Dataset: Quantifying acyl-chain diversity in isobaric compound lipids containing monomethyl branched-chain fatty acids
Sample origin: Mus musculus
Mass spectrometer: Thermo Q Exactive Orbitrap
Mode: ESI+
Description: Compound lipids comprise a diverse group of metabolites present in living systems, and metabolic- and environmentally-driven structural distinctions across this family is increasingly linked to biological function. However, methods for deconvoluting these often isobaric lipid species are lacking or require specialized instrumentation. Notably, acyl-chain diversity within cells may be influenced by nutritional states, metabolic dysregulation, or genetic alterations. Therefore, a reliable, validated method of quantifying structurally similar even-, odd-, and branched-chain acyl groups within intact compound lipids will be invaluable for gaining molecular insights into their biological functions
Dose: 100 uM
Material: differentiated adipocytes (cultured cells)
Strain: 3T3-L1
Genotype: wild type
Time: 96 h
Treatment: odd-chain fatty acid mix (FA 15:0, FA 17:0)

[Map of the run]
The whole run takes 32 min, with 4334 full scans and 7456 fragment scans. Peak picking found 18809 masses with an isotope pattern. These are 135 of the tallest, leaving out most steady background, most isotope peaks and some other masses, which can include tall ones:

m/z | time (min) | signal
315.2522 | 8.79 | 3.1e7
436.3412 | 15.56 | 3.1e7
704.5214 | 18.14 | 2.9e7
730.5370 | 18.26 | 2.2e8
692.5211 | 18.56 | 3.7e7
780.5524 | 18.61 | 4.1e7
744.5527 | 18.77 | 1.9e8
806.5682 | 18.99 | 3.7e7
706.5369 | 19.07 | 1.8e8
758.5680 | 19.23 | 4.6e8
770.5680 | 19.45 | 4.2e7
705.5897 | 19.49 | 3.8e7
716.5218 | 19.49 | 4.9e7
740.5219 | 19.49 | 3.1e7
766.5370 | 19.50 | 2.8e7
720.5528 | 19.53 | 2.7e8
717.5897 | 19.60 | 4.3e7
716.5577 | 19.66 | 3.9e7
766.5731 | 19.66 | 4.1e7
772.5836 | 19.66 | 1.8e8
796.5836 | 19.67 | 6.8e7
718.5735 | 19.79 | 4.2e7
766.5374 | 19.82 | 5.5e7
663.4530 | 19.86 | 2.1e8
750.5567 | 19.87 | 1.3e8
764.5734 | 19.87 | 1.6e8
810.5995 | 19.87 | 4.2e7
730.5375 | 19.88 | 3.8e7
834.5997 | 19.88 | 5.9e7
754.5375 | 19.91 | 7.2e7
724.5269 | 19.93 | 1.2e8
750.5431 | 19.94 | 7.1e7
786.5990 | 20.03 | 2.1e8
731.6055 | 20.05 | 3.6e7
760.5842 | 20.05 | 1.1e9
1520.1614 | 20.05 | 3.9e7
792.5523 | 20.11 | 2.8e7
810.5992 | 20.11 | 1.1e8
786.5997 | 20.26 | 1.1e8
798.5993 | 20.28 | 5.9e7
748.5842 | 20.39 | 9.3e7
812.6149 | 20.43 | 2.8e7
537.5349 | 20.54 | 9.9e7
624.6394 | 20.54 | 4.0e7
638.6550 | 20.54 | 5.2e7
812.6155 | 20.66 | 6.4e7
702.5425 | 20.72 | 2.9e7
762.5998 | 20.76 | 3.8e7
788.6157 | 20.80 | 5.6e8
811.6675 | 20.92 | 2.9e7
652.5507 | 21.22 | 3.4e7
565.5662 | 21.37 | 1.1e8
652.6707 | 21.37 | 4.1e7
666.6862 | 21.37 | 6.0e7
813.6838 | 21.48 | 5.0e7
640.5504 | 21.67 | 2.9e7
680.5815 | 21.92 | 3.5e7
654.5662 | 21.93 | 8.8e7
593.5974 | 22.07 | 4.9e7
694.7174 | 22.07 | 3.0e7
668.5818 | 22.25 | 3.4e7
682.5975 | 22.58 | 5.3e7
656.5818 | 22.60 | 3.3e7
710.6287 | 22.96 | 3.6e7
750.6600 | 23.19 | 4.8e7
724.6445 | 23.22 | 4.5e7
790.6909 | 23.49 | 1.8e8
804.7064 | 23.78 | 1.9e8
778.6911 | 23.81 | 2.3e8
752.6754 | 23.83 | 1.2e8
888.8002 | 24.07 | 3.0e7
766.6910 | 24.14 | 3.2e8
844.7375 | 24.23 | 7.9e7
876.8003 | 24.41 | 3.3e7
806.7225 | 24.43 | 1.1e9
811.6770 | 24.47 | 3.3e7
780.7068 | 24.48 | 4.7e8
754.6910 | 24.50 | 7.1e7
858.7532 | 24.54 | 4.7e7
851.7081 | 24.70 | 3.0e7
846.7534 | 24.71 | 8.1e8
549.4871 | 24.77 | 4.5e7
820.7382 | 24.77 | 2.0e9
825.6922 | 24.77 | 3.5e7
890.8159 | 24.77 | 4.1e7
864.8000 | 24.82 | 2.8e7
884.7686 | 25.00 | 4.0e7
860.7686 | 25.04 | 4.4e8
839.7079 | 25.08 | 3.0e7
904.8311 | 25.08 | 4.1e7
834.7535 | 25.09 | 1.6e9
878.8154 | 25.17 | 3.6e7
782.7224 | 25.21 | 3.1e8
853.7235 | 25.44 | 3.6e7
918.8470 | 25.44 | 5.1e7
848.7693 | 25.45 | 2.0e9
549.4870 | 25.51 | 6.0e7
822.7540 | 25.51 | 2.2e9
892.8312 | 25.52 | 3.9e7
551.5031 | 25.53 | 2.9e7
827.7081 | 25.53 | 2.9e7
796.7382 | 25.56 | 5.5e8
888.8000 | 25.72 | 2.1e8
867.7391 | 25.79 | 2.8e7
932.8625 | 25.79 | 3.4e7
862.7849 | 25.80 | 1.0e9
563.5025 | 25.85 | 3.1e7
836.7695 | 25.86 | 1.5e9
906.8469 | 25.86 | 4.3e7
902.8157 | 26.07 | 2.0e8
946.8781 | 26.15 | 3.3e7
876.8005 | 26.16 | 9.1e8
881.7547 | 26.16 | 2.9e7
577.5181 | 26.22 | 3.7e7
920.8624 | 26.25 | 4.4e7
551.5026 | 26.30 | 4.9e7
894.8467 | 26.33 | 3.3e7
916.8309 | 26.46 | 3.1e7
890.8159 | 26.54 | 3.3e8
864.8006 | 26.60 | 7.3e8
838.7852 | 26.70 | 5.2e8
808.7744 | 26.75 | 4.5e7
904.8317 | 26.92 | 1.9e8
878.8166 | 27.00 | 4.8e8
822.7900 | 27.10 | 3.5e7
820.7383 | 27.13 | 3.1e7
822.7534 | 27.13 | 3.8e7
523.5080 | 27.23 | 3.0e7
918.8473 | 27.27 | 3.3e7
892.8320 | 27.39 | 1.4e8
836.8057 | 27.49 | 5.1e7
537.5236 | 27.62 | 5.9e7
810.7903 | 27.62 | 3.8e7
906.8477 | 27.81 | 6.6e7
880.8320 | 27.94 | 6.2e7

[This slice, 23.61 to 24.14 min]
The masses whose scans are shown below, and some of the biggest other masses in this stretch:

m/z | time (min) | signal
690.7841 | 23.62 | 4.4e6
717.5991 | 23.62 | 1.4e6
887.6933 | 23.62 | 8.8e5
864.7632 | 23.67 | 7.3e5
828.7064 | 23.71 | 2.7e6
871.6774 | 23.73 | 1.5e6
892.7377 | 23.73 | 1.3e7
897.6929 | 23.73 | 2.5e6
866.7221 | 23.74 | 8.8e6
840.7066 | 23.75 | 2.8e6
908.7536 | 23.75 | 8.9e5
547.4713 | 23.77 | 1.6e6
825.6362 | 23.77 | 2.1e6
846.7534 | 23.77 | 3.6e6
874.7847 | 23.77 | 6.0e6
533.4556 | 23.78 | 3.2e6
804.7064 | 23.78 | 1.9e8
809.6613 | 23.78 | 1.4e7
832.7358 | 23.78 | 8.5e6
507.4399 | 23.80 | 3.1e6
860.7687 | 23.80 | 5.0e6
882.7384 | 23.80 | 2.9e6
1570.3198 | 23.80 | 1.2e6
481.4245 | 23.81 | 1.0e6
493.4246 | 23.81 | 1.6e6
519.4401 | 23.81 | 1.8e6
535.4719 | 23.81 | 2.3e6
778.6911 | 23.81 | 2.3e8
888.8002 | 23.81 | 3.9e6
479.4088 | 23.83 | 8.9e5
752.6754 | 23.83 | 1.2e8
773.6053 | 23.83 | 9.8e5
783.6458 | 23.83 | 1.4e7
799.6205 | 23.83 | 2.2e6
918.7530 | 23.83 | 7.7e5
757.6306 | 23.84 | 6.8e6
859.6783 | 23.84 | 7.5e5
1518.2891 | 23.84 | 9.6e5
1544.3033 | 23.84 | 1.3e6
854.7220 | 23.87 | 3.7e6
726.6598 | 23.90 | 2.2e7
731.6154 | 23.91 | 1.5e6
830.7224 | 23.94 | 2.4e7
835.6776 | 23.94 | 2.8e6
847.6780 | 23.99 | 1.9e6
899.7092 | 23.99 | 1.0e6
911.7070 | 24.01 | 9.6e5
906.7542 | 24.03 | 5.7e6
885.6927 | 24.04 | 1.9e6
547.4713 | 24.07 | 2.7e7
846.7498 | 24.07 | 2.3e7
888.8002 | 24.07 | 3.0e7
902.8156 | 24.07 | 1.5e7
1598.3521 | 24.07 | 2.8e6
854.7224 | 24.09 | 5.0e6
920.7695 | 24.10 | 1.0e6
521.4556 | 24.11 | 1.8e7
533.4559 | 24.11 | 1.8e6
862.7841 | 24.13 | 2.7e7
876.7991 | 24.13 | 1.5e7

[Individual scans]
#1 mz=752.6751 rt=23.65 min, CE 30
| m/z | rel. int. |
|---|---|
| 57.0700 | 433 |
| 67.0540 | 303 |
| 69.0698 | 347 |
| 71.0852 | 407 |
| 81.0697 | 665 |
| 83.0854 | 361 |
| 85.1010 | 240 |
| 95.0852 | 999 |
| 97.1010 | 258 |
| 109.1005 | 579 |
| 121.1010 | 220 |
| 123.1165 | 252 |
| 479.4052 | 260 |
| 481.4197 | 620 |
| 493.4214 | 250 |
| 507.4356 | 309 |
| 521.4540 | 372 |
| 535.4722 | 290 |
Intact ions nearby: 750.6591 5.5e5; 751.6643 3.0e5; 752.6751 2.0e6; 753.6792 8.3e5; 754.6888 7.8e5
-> Ion C46H90NO6+, likely [M+NH4]+ of C46H86O6; structure open. Estimated probability 0.95. Class: Glycerolipids.
Peak assignments:
- 57.0700: C4H9+
- 67.0540: C5H7+
- 69.0698: C5H9+
- 71.0852: C5H11+
- 81.0697: C6H9+
- 83.0854: C6H11+
- 85.1010: C6H13+
- 95.0852: C7H11+
- 97.1010: C7H13+
- 109.1005: C8H13+
- 121.1010: C9H13+
- 123.1165: C9H15+
- 521.4540: C33H61O4+
- 535.4722: C34H63O4+

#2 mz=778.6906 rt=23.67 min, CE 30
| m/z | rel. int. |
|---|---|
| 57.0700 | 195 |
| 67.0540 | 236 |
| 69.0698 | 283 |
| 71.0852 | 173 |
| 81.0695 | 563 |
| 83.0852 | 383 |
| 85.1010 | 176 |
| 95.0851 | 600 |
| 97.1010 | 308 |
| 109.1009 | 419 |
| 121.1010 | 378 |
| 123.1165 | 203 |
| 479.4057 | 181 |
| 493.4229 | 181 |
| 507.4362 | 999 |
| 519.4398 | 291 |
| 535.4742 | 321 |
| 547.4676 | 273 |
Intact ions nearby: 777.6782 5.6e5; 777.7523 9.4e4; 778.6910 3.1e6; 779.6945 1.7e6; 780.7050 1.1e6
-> Level 3: TG 45:2 | C48H88O6 | [M+NH4]+.
Peak assignments:
- 57.0700: C4H9+
- 67.0540: C5H7+
- 69.0698: C5H9+
- 71.0852: C5H11+
- 81.0695: C6H9+
- 83.0852: C6H11+
- 85.1010: C6H13+
- 95.0851: C7H11+
- 97.1010: C7H13+
- 109.1009: C8H13+
- 121.1010: C9H13+
- 123.1165: C9H15+
- 493.4229: C31H57O4+
- 519.4398: C33H59O4+

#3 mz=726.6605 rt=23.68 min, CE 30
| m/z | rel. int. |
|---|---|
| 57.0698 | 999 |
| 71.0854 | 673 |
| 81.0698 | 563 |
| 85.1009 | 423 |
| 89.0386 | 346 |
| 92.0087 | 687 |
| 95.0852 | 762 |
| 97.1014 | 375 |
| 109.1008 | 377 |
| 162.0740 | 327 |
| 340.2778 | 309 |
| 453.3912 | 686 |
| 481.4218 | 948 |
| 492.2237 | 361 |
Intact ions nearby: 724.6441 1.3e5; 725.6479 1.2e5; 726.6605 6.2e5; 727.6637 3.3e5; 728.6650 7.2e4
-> Best ion formula, uncertain: C44H88NO6+.
Peak assignments:
- 57.0698: C4H9+
- 71.0854: C5H11+
- 81.0698: C6H9+
- 85.1009: C6H13+
- 89.0386: C7H5+
- 95.0852: C7H11+
- 97.1014: C7H13+
- 109.1008: C8H13+
- 453.3912: C28H53O4+

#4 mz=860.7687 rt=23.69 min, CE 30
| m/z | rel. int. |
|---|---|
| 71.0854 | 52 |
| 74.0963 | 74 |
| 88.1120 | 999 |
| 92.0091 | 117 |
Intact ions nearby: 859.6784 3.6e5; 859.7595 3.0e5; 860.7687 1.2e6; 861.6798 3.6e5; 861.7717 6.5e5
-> Best ion formula, uncertain: C54H102NO6+. Estimated probability 0.80.
Peak assignments:
- 71.0854: C5H11+

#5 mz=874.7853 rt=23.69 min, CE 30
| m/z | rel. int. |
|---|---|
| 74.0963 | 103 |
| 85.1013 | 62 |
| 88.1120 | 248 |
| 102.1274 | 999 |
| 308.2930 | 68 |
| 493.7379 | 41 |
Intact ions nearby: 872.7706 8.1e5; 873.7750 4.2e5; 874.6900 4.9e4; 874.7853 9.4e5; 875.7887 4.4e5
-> Composition C55H104NO6+; not identified further. Estimated probability 0.91. Class: Glycerolipids.
Peak assignments:
- 85.1013: C6H13+
- 308.2930: C20H38NO+

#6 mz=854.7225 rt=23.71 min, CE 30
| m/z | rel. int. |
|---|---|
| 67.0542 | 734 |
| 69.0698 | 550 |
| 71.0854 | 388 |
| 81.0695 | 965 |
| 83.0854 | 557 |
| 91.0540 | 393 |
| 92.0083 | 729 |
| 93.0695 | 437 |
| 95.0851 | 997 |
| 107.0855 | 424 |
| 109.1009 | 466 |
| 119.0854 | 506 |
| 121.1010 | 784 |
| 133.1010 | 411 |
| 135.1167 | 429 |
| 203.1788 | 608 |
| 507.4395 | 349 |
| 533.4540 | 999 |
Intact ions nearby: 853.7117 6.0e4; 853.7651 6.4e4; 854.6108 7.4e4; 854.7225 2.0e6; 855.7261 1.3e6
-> Best ion formula, uncertain: C54H96NO6+.
Peak assignments:
- 67.0542: C5H7+
- 69.0698: C5H9+
- 71.0854: C5H11+
- 81.0695: C6H9+
- 83.0854: C6H11+
- 91.0540: C7H7+
- 93.0695: C7H9+
- 95.0851: C7H11+
- 107.0855: C8H11+
- 109.1009: C8H13+
- 119.0854: C9H11+
- 121.1010: C9H13+
- 133.1010: C10H13+
- 135.1167: C10H15+
- 203.1788: C15H23+
- 507.4395: C32H59O4+
- 533.4540: C34H61O4+

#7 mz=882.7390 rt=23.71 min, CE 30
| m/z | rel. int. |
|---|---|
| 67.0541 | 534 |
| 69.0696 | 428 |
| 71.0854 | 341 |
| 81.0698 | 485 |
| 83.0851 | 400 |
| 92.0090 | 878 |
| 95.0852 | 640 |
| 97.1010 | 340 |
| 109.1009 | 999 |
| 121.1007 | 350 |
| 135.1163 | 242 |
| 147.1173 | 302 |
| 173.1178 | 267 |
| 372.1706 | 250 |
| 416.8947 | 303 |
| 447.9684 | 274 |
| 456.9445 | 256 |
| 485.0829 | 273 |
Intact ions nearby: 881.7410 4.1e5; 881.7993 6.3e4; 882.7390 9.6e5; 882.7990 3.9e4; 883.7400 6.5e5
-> Low-mass fragments fit 135.1163 C10H15+, 121.1007 C9H13+, 109.1009 C8H13+, 97.1010 C7H13+, 95.0852 C7H11+, 83.0851 C6H11+, 81.0698 C6H9+, 71.0854 C5H11+, 69.0696 C5H9+, 67.0541 C5H7+. No confident formula. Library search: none.

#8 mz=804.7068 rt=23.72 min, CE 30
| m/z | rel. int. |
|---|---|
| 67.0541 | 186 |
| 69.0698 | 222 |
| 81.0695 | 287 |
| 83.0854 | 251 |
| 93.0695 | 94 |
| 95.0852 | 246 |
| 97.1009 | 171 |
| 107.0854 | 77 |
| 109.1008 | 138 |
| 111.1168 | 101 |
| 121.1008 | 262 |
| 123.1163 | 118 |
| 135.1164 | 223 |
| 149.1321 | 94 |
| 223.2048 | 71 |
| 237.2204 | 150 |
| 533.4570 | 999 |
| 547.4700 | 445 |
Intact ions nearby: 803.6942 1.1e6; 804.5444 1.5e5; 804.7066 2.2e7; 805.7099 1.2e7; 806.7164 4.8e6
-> Level 3: TG 47:3 | C50H90O6 | [M+NH4]+.
Peak assignments:
- 67.0541: C5H7+
- 69.0698: C5H9+
- 81.0695: C6H9+
- 83.0854: C6H11+
- 93.0695: C7H9+
- 95.0852: C7H11+
- 97.1009: C7H13+
- 107.0854: C8H11+
- 109.1008: C8H13+
- 111.1168: C8H15+
- 121.1008: C9H13+
- 123.1163: C9H15+
- 135.1164: C10H15+
- 149.1321: C11H17+
- 223.2048: C15H27O+
- 237.2204: C16H29O+
- 547.4700: C35H63O4+

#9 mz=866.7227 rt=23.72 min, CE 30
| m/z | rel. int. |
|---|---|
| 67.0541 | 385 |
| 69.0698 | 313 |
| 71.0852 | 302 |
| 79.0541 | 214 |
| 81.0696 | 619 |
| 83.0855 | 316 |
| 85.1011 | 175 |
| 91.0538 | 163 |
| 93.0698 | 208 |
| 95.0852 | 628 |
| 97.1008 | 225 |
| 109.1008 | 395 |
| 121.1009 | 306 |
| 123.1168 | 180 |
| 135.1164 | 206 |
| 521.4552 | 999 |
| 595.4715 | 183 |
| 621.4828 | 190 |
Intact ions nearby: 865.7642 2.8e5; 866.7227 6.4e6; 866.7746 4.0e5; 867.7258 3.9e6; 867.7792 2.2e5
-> Level 3: TG 52:7 | C55H92O6 | [M+NH4]+.
Peak assignments:
- 67.0541: C5H7+
- 69.0698: C5H9+
- 71.0852: C5H11+
- 79.0541: C6H7+
- 81.0696: C6H9+
- 83.0855: C6H11+
- 85.1011: C6H13+
- 91.0538: C7H7+
- 93.0698: C7H9+
- 95.0852: C7H11+
- 97.1008: C7H13+
- 109.1008: C8H13+
- 121.1009: C9H13+
- 123.1168: C9H15+
- 135.1164: C10H15+
- 521.4552: C33H61O4+
- 595.4715: C39H63O4+

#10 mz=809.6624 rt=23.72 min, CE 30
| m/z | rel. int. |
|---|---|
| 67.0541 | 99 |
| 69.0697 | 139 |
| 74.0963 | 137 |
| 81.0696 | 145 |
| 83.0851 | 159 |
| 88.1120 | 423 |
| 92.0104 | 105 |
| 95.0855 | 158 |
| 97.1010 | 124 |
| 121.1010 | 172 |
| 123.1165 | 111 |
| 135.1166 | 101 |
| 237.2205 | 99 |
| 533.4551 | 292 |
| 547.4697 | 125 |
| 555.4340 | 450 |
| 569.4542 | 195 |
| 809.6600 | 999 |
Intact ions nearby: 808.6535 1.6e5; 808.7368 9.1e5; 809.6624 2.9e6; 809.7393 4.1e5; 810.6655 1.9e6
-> Appears at about the same time as scan 8, and together they fit one molecule, C50H90O6, as [M+NH4]+ there and [M+Na]+ here. That would make the ion C50H90NaO6+.
Peak assignments:
- 67.0541: C5H7+
- 69.0697: C5H9+
- 81.0696: C6H9+
- 83.0851: C6H11+
- 95.0855: C7H11+
- 97.1010: C7H13+
- 121.1010: C9H13+
- 123.1165: C9H15+
- 135.1166: C10H15+
- 237.2205: C16H29O+
- 533.4551: C34H61O4+
- 809.6600: C50H90NaO6+ (precursor)

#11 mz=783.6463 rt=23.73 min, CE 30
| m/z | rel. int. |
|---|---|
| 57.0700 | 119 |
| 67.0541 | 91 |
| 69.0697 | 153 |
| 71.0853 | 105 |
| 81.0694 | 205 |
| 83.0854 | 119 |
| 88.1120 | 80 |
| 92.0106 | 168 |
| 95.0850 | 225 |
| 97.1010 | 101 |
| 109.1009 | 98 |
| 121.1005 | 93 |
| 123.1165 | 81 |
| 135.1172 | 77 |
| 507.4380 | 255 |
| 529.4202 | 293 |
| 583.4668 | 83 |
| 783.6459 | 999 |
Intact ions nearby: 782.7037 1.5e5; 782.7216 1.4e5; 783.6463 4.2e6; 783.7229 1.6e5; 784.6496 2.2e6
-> Elutes with scan 2, and the two masses fit one molecule, C48H88O6, as [M+NH4]+ there and [M+Na]+ here. So this ion is probably C48H88NaO6+.
Peak assignments:
- 57.0700: C4H9+
- 67.0541: C5H7+
- 69.0697: C5H9+
- 71.0853: C5H11+
- 81.0694: C6H9+
- 83.0854: C6H11+
- 95.0850: C7H11+
- 97.1010: C7H13+
- 109.1009: C8H13+
- 121.1005: C9H13+
- 123.1165: C9H15+
- 135.1172: C10H15+
- 529.4202: C32H58NaO4+
- 583.4668: C36H64NaO4+
- 783.6459: C48H88NaO6+ (precursor)

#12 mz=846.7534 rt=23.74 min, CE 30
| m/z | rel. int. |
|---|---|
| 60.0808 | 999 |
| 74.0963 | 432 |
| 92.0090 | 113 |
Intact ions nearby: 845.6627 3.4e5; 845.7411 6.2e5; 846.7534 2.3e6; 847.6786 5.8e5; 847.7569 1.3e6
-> Best ion formula, uncertain: C53H100NO6+. Estimated probability 0.86.

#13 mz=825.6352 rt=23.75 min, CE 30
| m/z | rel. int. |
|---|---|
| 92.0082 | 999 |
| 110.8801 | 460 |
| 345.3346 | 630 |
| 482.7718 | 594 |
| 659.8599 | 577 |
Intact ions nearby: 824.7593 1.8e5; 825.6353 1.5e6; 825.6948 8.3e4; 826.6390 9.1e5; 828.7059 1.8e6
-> Comes out with scan 8, and the two masses fit one molecule, C50H90O6, as [M+NH4]+ there and [M+K]+ here. The ion is then C50H90KO6+.

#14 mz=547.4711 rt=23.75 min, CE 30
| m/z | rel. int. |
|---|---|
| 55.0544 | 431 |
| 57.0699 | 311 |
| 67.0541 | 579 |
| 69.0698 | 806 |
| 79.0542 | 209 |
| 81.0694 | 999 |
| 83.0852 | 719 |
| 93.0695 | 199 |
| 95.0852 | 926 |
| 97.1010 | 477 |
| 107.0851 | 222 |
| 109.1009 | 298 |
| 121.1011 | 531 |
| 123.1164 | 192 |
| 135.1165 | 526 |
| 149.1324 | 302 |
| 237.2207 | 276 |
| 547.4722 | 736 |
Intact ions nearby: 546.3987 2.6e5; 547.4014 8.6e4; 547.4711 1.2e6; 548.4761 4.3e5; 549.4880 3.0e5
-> Composition C35H63O4+; not identified further. Estimated probability 0.99. Class: Glycerolipids.
Peak assignments:
- 55.0544: C4H7+
- 57.0699: C4H9+
- 67.0541: C5H7+
- 69.0698: C5H9+
- 79.0542: C6H7+
- 81.0694: C6H9+
- 83.0852: C6H11+
- 93.0695: C7H9+
- 95.0852: C7H11+
- 97.1010: C7H13+
- 107.0851: C8H11+
- 109.1009: C8H13+
- 121.1011: C9H13+
- 123.1164: C9H15+
- 135.1165: C10H15+
- 149.1324: C11H17+
- 237.2207: C16H29O+
- 547.4722: C35H63O4+ (precursor)

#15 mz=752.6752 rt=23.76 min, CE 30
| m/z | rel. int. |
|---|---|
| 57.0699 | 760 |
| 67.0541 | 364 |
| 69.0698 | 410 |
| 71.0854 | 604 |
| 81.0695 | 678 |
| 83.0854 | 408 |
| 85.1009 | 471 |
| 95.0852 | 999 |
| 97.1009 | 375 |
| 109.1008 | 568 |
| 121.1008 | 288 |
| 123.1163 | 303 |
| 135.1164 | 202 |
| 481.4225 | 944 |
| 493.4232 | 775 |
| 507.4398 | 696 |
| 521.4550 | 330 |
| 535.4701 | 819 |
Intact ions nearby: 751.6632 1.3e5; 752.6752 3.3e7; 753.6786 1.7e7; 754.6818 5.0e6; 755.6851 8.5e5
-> [M+NH4]+ of TG 43:1, C46H86O6 (rule-based lipid annotation). Only the total of carbons and double bonds is known.
Peak assignments:
- 57.0699: C4H9+
- 67.0541: C5H7+
- 69.0698: C5H9+
- 71.0854: C5H11+
- 81.0695: C6H9+
- 83.0854: C6H11+
- 85.1009: C6H13+
- 95.0852: C7H11+
- 97.1009: C7H13+
- 109.1008: C8H13+
- 121.1008: C9H13+
- 123.1163: C9H15+
- 135.1164: C10H15+
- 481.4225: C30H57O4+
- 493.4232: C31H57O4+
- 507.4398: C32H59O4+
- 521.4550: C33H61O4+
- 535.4701: C34H63O4+

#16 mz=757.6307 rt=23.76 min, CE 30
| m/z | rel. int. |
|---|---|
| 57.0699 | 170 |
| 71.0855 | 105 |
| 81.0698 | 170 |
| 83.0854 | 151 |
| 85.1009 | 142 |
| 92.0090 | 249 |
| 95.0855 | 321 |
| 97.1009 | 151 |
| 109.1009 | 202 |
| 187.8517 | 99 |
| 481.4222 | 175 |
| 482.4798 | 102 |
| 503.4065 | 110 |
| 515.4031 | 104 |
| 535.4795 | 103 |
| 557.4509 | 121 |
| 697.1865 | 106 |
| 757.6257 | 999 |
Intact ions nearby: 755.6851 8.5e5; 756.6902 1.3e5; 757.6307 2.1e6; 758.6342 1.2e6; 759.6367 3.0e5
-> Appears at about the same time as scan 15, and together they fit one molecule, C46H86O6, as [M+NH4]+ there and [M+Na]+ here. The ion is then C46H86NaO6+.
Peak assignments:
- 57.0699: C4H9+
- 71.0855: C5H11+
- 81.0698: C6H9+
- 83.0854: C6H11+
- 85.1009: C6H13+
- 95.0855: C7H11+
- 97.1009: C7H13+
- 109.1009: C8H13+
- 481.4222: C28H58NaO4+
- 503.4065: C30H56NaO4+
- 557.4509: C34H62NaO4+
- 757.6257: C46H86NaO6+ (precursor)

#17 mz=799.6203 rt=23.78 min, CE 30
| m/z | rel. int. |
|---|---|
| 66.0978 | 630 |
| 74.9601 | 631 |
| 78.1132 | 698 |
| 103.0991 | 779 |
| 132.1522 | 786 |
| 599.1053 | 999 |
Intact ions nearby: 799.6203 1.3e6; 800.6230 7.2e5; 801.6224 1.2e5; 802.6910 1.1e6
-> Appears at about the same time as scan 2, and the two masses fit one molecule, C48H88O6, as [M+NH4]+ there and [M+K]+ here. The ion is then C48H88KO6+.

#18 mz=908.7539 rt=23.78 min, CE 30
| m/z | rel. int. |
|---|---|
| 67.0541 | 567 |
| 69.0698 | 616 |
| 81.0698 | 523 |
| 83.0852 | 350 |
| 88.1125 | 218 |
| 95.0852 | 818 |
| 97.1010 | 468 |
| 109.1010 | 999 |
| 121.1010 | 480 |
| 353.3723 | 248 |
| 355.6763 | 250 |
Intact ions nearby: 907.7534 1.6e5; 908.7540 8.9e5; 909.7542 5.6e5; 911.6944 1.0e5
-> Low-mass fragments fit 121.1010 C9H13+, 109.1010 C8H13+, 97.1010 C7H13+, 95.0852 C7H11+, 83.0852 C6H11+, 81.0698 C6H9+, 69.0698 C5H9+, 67.0541 C5H7+. No confident formula. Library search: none.

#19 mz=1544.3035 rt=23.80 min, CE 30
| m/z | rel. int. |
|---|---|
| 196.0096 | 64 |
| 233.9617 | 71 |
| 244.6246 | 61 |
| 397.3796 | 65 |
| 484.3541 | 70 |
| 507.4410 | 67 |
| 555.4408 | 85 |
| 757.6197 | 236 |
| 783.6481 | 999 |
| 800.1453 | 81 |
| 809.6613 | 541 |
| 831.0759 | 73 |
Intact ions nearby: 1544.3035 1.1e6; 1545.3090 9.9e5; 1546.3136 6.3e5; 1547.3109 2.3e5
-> Appears at about the same time as scan 2, and the two masses fit one molecule, C48H88O6, as [M+NH4]+ there and [2M+Na]+ here. The ion is then C96H176NaO12+.

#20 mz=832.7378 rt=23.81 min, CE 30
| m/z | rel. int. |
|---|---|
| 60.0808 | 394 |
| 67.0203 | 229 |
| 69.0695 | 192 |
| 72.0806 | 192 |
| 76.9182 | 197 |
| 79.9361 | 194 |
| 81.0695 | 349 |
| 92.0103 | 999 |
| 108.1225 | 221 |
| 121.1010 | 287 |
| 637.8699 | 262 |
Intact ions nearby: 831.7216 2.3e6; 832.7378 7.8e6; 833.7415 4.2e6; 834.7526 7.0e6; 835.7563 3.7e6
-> Composition C52H98NO6+; not identified further. Estimated probability 0.95. Class: Glycerolipids.
Peak assignments:
- 69.0695: C5H9+
- 81.0695: C6H9+
- 121.1010: C9H13+

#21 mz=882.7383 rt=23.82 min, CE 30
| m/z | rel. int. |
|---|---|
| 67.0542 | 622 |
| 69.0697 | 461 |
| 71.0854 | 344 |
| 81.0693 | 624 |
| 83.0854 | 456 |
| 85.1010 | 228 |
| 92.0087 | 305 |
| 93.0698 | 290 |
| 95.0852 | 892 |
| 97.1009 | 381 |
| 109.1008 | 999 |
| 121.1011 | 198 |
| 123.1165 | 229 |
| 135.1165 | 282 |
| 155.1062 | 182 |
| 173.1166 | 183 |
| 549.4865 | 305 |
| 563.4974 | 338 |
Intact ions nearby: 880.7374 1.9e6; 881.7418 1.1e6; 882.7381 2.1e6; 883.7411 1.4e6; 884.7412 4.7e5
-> Low-mass fragments fit 173.1166 C9H17O3+, 155.1062 C9H15O2+, 135.1165 C10H15+, 123.1165 C9H15+, 121.1011 C9H13+, 109.1008 C8H13+, 97.1009 C7H13+, 95.0852 C7H11+, 93.0698 C7H9+, 85.1010 C6H13+, 83.0854 C6H11+, 81.0693 C6H9+, 71.0854 C5H11+, 69.0697 C5H9+, 67.0542 C5H7+. No confident formula. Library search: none.

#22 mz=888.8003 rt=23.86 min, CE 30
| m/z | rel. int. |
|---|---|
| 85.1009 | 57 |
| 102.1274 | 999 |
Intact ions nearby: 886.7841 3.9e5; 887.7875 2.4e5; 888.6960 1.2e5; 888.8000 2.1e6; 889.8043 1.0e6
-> Best ion formula, uncertain: C56H106NO6+. Estimated probability 0.79.
Peak assignments:
- 85.1009: C6H13+

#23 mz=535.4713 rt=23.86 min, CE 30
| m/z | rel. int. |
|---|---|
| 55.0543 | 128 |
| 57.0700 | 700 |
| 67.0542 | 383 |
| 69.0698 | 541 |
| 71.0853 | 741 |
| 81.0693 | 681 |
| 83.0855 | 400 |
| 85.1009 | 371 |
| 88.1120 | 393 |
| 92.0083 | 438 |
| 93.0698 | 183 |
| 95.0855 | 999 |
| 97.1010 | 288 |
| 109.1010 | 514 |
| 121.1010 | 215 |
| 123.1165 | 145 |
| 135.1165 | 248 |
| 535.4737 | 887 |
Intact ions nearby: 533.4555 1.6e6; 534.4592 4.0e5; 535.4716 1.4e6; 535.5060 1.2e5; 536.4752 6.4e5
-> Ion C34H63O4+, likely [M+H-H2O]+ of C34H64O5; structure open. Estimated probability 0.79. Class: Glycerolipids.
Peak assignments:
- 55.0543: C4H7+
- 57.0700: C4H9+
- 67.0542: C5H7+
- 69.0698: C5H9+
- 71.0853: C5H11+
- 81.0693: C6H9+
- 83.0855: C6H11+
- 85.1009: C6H13+
- 93.0698: C7H9+
- 95.0855: C7H11+
- 97.1010: C7H13+
- 109.1010: C8H13+
- 121.1010: C9H13+
- 123.1165: C9H15+
- 135.1165: C10H15+
- 535.4737: C34H63O4+ (precursor)

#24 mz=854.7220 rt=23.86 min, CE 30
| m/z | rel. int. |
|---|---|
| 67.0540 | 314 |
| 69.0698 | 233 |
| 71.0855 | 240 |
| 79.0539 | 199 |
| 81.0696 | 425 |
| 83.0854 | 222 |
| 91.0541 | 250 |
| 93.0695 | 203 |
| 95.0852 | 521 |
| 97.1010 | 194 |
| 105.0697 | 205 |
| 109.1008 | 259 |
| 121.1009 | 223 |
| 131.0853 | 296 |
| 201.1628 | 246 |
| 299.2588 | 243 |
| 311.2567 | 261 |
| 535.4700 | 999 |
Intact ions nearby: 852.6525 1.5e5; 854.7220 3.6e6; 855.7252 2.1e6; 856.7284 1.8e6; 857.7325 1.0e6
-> Best ion formula, uncertain: C54H96NO6+.
Peak assignments:
- 67.0540: C5H7+
- 69.0698: C5H9+
- 71.0855: C5H11+
- 79.0539: C6H7+
- 81.0696: C6H9+
- 83.0854: C6H11+
- 91.0541: C7H7+
- 93.0695: C7H9+
- 95.0852: C7H11+
- 97.1010: C7H13+
- 105.0697: C8H9+
- 109.1008: C8H13+
- 121.1009: C9H13+
- 131.0853: C10H11+
- 201.1628: C15H21+
- 311.2567: C19H35O3+
- 535.4700: C34H63O4+

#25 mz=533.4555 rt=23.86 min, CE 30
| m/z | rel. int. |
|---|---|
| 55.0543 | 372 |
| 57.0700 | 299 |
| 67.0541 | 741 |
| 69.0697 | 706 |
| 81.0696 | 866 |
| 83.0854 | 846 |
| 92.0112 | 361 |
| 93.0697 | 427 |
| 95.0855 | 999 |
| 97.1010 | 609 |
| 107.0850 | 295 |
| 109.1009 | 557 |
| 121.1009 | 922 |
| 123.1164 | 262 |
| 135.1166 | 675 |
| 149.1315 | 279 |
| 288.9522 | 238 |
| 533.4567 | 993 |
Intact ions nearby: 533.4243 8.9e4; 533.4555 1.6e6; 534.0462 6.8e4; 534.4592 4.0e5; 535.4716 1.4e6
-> Best ion formula, uncertain: C34H61O4+. Estimated probability 0.74.
Peak assignments:
- 55.0543: C4H7+
- 57.0700: C4H9+
- 67.0541: C5H7+
- 69.0697: C5H9+
- 81.0696: C6H9+
- 83.0854: C6H11+
- 93.0697: C7H9+
- 95.0855: C7H11+
- 97.1010: C7H13+
- 107.0850: C8H11+
- 109.1009: C8H13+
- 121.1009: C9H13+
- 123.1164: C9H15+
- 135.1166: C10H15+
- 149.1315: C11H17+
- 533.4567: C34H61O4+ (precursor)

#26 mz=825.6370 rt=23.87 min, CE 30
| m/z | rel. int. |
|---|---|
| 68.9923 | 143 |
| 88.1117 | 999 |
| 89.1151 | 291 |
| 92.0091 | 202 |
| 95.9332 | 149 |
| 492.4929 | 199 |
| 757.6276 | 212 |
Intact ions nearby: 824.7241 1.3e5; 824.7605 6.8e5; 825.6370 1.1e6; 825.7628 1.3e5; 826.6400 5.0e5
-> Elutes with scan 8, and together they fit one molecule, C50H90O6, as [M+NH4]+ there and [M+K]+ here. The ion is then C50H90KO6+.

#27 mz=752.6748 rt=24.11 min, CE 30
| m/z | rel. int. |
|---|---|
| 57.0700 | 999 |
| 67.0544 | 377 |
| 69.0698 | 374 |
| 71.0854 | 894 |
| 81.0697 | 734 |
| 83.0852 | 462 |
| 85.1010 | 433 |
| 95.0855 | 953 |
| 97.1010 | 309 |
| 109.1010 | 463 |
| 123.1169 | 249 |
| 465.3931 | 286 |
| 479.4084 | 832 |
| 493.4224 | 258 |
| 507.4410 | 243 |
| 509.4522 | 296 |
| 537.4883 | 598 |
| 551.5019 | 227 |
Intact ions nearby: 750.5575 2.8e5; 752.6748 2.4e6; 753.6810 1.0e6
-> Composition C46H90NO6+; not identified further. Estimated probability 0.99. Class: Glycerolipids.
Peak assignments:
- 57.0700: C4H9+
- 67.0544: C5H7+
- 69.0698: C5H9+
- 71.0854: C5H11+
- 81.0697: C6H9+
- 83.0852: C6H11+
- 85.1010: C6H13+
- 95.0855: C7H11+
- 97.1010: C7H13+
- 109.1010: C8H13+
- 123.1169: C9H15+
- 465.3931: C29H53O4+
- 479.4084: C30H55O4+
- 493.4224: C31H57O4+
- 507.4410: C32H59O4+
- 551.5019: C35H67O4+

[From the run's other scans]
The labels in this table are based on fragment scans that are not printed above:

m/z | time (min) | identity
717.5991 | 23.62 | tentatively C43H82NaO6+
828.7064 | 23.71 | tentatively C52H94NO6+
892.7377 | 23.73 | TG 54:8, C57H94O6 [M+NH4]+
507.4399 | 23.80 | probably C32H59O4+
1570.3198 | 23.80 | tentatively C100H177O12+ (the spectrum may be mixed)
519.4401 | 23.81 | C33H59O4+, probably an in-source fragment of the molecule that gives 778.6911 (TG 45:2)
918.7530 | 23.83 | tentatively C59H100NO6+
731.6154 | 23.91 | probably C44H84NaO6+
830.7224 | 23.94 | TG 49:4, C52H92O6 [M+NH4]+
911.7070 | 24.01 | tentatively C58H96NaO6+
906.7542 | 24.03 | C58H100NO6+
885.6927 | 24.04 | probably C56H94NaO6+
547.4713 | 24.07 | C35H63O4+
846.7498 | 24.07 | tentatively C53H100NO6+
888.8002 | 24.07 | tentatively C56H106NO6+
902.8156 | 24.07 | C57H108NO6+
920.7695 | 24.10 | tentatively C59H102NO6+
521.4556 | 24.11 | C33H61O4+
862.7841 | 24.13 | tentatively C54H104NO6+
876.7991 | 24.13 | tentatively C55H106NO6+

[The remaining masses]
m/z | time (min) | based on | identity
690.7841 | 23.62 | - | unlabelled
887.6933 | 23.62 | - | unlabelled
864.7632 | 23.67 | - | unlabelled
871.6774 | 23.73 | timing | probably [M+Na]+ of the molecule that gives 866.7221 (TG 52:7)
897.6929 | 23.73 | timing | probably [M+Na]+ of the molecule that gives 892.7377 (TG 54:8)
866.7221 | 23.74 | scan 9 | TG 52:7, C55H92O6 [M+NH4]+
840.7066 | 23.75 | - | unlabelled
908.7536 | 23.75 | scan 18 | unlabelled
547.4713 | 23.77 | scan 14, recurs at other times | C35H63O4+ (perhaps background, or a peak's tail)
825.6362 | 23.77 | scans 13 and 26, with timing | probably [M+K]+ of the molecule that gives 804.7064 (TG 47:3)
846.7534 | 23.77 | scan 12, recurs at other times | tentatively C53H100NO6+ (perhaps background, or a peak's tail)
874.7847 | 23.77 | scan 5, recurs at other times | C55H104NO6+ (perhaps background, or a peak's tail)
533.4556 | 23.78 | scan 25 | tentatively C34H61O4+
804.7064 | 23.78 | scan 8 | TG 47:3, C50H90O6 [M+NH4]+
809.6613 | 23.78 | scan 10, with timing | probably [M+Na]+ of the molecule that gives 804.7064 (TG 47:3)
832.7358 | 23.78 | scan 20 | C52H98NO6+
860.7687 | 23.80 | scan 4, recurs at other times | tentatively C54H102NO6+ (perhaps background, or a peak's tail)
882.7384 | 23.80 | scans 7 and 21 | unlabelled
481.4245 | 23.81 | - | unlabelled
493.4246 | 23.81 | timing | probably an in-source fragment of the molecule that gives 778.6911 (TG 45:2)
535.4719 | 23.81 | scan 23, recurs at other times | probably C34H64O5 [M+H-H2O]+ (perhaps background, or a peak's tail)
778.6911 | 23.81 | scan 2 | TG 45:2, C48H88O6 [M+NH4]+
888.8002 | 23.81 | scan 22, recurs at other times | tentatively C56H106NO6+ (perhaps background, or a peak's tail)
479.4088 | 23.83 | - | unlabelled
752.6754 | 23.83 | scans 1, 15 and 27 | TG 43:1, C46H86O6 [M+NH4]+
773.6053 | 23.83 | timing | probably [M+K]+ of the molecule that gives 752.6754 (TG 43:1)
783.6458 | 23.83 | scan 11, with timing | probably [M+Na]+ of the molecule that gives 778.6911 (TG 45:2)
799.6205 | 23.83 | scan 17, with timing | probably [M+K]+ of the molecule that gives 778.6911 (TG 45:2)
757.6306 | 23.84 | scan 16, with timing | probably [M+Na]+ of the molecule that gives 752.6754 (TG 43:1)
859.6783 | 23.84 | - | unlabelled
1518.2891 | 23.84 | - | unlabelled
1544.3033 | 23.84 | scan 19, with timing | probably [2M+Na]+ of the molecule that gives 778.6911 (TG 45:2)
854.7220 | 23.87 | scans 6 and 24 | tentatively C54H96NO6+
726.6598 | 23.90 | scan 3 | tentatively C44H88NO6+
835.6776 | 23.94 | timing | probably [M+Na]+ of the molecule that gives 830.7224 (TG 49:4)
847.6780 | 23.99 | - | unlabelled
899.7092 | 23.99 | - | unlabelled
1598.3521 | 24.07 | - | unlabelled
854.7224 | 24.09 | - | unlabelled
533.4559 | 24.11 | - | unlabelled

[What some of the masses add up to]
- At 23.73 min, 2 masses probably come from one molecule, TG 54:8 (C57H94O6): 892.7377 [M+NH4]+ and 897.6929 [M+Na]+.
- At 23.74 min, 2 masses probably come from one molecule, TG 52:7 (C55H92O6): 866.7221 [M+NH4]+ and 871.6774 [M+Na]+.
- At 23.78 min, 3 masses probably come from one molecule, TG 47:3 (C50H90O6): 804.7064 [M+NH4]+, 809.6613 [M+Na]+ and 825.6362 [M+K]+.
- At 23.81 min, 6 masses probably come from one molecule, TG 45:2 (C48H88O6): 778.6911 [M+NH4]+, 783.6458 [M+Na]+, 799.6205 [M+K]+, 1544.3033 [2M+Na]+, 493.4246 fragment and 519.4401 fragment.
- At 23.83 min, 3 masses probably come from one molecule, TG 43:1 (C46H86O6): 752.6754 [M+NH4]+, 757.6306 [M+Na]+ and 773.6053 [M+K]+.
- At 23.94 min, 2 masses probably come from one molecule, TG 49:4 (C52H92O6): 830.7224 [M+NH4]+ and 835.6776 [M+Na]+.